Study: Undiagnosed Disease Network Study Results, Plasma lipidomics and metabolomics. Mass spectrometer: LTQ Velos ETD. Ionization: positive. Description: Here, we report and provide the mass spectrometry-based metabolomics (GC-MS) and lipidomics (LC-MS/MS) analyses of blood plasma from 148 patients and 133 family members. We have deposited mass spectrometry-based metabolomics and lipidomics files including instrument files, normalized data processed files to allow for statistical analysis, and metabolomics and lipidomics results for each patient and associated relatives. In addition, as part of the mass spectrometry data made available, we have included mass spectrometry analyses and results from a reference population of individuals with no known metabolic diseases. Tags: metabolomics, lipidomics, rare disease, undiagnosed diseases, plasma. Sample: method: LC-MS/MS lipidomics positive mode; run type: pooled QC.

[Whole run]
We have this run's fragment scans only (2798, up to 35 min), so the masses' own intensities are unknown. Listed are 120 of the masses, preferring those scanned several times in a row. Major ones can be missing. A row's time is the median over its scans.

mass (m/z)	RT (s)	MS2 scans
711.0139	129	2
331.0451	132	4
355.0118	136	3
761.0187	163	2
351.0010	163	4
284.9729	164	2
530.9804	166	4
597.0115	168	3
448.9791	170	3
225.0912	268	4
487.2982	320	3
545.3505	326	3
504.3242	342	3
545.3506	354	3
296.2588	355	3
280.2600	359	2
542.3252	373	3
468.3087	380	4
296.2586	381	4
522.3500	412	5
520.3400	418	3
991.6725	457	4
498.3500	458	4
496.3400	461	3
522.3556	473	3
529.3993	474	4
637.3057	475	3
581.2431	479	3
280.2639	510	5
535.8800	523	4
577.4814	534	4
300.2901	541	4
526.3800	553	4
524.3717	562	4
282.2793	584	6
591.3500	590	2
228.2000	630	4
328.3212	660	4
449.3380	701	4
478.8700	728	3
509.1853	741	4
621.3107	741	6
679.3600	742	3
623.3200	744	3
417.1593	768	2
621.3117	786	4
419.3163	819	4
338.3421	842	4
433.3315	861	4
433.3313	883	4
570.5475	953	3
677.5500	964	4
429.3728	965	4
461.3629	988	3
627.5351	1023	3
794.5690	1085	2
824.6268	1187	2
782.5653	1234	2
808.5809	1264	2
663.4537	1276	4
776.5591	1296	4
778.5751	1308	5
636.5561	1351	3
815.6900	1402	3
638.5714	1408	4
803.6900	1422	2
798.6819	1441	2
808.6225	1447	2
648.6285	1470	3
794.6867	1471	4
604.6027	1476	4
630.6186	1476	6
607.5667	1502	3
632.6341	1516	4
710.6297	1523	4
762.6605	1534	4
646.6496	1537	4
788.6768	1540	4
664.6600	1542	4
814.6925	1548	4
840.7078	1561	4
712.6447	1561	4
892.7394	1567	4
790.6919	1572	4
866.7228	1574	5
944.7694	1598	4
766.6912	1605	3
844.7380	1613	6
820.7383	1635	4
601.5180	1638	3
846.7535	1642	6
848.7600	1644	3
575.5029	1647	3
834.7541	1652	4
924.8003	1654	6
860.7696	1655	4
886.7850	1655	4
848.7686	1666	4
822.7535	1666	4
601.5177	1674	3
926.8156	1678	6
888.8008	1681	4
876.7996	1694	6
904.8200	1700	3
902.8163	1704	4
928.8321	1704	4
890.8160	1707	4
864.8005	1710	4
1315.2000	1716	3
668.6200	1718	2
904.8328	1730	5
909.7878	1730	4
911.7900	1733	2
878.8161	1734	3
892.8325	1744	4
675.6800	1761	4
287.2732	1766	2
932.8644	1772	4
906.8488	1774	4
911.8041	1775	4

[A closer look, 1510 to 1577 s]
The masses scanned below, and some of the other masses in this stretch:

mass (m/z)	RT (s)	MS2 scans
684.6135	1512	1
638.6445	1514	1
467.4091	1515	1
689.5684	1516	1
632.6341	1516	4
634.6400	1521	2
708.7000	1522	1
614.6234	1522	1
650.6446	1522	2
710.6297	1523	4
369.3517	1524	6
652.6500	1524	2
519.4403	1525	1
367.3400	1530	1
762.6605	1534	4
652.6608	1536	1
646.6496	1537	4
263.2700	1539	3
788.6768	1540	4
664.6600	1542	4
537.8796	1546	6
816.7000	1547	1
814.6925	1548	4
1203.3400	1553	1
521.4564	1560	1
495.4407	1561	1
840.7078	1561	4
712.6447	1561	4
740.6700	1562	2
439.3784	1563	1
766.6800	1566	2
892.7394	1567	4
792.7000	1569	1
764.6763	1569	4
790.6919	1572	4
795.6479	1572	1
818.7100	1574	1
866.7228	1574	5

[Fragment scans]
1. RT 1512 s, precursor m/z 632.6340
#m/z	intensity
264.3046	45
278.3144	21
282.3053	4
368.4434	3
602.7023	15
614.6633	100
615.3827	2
Ion formula C42H82NO2+; adduct and structure open. A better scan would help confirm this. Much of the strong signal is not assigned to this ion.

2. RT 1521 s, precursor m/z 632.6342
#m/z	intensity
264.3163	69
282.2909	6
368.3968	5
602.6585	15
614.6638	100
Ion formula C42H82NO2+; adduct and structure open. A better scan would help confirm this. Much of the strong signal is not assigned to this ion.

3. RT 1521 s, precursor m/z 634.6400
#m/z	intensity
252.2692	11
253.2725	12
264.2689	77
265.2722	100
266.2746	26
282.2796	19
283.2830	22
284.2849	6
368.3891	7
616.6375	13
Tentative composition C42H82NO2+. The selected precursor is its M+2 isotope peak.

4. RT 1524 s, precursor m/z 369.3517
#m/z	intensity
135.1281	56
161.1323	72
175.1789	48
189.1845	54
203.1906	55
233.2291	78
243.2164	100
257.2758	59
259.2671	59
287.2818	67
Tentative composition C27H45+. A better scan would help confirm this. Much of the strong signal is not assigned to this ion.

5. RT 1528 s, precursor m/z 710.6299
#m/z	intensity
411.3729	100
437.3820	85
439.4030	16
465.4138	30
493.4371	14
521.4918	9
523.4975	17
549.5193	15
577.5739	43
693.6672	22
Ion formula C43H84NO6+; adduct and structure open. Likely class: Glycerolipids. A better scan would help confirm this.
Fragment ions: 521.4918 C34H65O3+; 577.5739 C42H73+

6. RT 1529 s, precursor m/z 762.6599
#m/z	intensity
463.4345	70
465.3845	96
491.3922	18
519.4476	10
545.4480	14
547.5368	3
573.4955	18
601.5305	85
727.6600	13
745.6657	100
Tentative composition C47H88NO6+.

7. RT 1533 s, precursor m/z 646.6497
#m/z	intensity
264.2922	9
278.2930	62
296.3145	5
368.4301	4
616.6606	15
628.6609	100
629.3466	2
Tentative composition C43H84NO2+. A better scan would help confirm this. Much of the strong signal is not assigned to this ion.

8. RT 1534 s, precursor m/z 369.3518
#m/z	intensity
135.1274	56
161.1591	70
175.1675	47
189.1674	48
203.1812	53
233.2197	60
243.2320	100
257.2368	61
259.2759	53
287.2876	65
Ion formula C27H45+; adduct and structure open. A better scan would help confirm this. Much of the strong signal is not assigned to this ion.

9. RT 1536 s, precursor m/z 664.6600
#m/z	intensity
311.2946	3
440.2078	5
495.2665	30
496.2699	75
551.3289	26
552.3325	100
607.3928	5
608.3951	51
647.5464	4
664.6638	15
Tentative composition C43H86NO3+. Much of the strong signal is not assigned to this ion.

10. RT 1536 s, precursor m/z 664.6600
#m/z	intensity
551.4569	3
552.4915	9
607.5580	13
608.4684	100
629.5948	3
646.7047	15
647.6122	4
Tentative composition C43H86NO3+. A better scan would help confirm this. Much of the strong signal is not assigned to this ion.

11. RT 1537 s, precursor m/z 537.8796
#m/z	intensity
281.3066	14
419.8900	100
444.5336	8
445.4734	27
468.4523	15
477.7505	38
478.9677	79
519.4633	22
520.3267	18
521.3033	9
Reads as inorganic or metal-containing ion. A better scan would help confirm this.

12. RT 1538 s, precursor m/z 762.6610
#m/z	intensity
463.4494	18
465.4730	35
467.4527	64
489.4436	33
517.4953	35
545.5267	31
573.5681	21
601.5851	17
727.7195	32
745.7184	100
Ion formula C47H88NO6+; adduct and structure open. A better scan would help confirm this.

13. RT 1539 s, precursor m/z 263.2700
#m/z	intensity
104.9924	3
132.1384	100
Tentative composition C14H35N2O2+.
Fragment ions: 132.1384 C7H18NO+

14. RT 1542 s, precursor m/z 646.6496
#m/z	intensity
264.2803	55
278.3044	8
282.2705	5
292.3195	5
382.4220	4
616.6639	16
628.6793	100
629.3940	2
Tentative composition C43H84NO2+. A better scan would help confirm this. Much of the strong signal is not assigned to this ion.

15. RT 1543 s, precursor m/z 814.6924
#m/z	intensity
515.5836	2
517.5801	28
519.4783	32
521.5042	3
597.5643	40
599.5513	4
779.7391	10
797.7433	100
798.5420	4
Ion formula C51H92NO6+; adduct and structure open. A better scan would help confirm this. Much of the strong signal is not assigned to this ion.

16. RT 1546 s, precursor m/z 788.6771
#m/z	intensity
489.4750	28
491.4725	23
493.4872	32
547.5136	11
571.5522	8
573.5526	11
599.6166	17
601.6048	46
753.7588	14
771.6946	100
Ion formula C49H90NO6+; adduct and structure open. A better scan would help confirm this.

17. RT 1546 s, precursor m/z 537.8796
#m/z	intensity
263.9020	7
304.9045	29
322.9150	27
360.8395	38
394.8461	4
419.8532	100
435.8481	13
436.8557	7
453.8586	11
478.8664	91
Reads as inorganic or metal-containing ion.

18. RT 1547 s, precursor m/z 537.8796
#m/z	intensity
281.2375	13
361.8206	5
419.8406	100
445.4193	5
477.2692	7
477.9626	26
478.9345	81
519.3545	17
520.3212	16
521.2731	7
Reads as inorganic or metal-containing ion. A better scan would help confirm this.

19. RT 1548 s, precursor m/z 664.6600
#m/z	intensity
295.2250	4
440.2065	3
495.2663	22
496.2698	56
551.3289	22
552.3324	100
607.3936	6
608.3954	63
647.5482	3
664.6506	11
Tentative composition C43H86NO3+. Much of the strong signal is not assigned to this ion.

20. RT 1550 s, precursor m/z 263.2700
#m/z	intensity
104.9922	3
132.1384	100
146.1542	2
Tentative composition C14H35N2O2+.
Fragment ions: 132.1384 C7H18NO+

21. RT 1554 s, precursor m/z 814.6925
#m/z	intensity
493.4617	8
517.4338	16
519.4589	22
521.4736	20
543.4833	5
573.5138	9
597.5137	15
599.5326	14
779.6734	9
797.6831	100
Tentative composition C51H92NO6+.

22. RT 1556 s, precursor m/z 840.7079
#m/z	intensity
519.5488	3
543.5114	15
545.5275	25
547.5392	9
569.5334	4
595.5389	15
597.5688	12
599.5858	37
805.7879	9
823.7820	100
Tentative composition C53H94NO6+. A better scan would help confirm this.

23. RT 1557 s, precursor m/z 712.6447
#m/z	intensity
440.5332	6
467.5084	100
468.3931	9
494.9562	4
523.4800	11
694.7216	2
Tentative composition C43H86NO6+.

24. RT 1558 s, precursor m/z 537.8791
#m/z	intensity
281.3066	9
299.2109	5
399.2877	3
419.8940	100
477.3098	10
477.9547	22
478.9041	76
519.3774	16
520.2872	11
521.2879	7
Reads as inorganic or metal-containing ion. A better scan would help confirm this.

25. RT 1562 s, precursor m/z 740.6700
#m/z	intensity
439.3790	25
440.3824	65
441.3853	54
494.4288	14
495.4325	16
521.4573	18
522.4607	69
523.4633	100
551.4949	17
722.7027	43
No confident formula. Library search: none.

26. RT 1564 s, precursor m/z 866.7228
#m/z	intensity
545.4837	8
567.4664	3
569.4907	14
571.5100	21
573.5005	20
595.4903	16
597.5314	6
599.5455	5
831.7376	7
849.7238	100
Tentative composition C55H96NO6+.
Fragment ions: 569.4907 C38H65O3+; 571.5100 C38H67O3+; 573.5005 C41H65O+; 849.7238 C55H95NO5+•

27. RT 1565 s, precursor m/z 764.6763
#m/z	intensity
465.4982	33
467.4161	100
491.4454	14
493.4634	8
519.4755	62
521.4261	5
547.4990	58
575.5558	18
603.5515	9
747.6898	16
Ion formula C47H90NO6+; adduct and structure open.

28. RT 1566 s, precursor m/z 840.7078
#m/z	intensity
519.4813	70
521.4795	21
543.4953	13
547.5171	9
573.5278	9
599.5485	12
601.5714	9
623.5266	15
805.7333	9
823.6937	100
Tentative composition C53H94NO6+.
Fragment ions: 519.4813 C37H61N+•; 601.5714 C44H73+; 623.5266 C38H71O6+

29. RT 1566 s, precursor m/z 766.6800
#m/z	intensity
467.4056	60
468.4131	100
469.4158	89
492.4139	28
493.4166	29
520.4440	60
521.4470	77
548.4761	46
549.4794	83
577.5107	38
Tentative composition C47H90NO6+. The selected precursor is its M+2 isotope peak.

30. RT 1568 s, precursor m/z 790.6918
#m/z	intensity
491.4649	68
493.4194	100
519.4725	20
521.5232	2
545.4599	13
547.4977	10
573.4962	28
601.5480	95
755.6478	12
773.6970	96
Tentative composition C49H92NO6+.

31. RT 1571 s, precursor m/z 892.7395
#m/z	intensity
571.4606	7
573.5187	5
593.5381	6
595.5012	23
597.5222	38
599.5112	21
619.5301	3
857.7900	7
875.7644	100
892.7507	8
Tentative composition C57H98NO6+. A better scan would help confirm this. Much of the strong signal is not assigned to this ion.

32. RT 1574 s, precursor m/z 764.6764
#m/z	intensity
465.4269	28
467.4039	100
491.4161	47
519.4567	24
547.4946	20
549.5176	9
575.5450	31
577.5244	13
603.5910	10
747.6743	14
Ion formula C47H90NO6+; adduct and structure open.

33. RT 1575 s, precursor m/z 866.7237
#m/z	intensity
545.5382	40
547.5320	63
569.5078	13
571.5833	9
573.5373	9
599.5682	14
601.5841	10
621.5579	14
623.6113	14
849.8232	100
Tentative composition C55H96NO6+.

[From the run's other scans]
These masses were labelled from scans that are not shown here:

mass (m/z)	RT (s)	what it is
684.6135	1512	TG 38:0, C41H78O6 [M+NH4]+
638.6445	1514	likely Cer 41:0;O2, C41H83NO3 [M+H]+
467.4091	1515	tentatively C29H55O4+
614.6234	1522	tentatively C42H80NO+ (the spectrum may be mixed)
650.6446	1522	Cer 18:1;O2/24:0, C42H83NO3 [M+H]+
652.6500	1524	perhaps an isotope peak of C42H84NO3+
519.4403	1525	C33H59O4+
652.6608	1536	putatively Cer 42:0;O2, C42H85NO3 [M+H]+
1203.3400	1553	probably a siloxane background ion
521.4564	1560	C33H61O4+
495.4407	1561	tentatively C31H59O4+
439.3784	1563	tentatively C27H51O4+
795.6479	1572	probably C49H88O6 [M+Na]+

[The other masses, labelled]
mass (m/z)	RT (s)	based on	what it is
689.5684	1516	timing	probably [M+Na]+ of the molecule that gives 684.6135 (TG 38:0)
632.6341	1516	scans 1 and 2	probably C42H82NO2+ (the spectrum may be mixed)
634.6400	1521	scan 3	perhaps an isotope peak of C42H82NO2+
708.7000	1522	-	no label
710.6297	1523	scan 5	probably C43H84NO6+
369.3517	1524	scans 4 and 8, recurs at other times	tentatively C27H45+ (the spectrum may be mixed) (perhaps background, or a peak's tail)
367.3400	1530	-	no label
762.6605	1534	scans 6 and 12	tentatively C47H88NO6+
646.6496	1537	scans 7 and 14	tentatively C43H84NO2+ (the spectrum may be mixed)
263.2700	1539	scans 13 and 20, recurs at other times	tentatively C14H35N2O2+ (perhaps background, or a peak's tail)
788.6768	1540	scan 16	probably C49H90NO6+
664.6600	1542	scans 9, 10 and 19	tentatively C43H86NO3+ (the spectrum may be mixed)
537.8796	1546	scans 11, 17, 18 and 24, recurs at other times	probably an inorganic or metal-containing ion (perhaps background, or a peak's tail)
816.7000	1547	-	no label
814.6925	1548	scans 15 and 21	probably C51H92NO6+ (the spectrum may be mixed)
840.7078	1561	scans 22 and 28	tentatively C53H94NO6+
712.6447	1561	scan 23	tentatively C43H86NO6+
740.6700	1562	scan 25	no label
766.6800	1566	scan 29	perhaps an isotope peak of C47H90NO6+
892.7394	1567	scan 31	tentatively C57H98NO6+ (the spectrum may be mixed)
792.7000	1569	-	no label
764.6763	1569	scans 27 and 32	probably C47H90NO6+
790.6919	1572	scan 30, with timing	probably [M+NH4]+ of the molecule that gives 795.6479 (C49H88O6)
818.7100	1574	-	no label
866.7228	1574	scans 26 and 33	tentatively C55H96NO6+

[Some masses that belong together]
- At 1512 s, 2 masses probably come from one molecule, TG 38:0 (C41H78O6): 684.6135 [M+NH4]+ and 689.5684 [M+Na]+.
- At 1572 s, 2 masses probably come from one molecule, C49H88O6: 795.6479 [M+Na]+ and 790.6919 [M+NH4]+.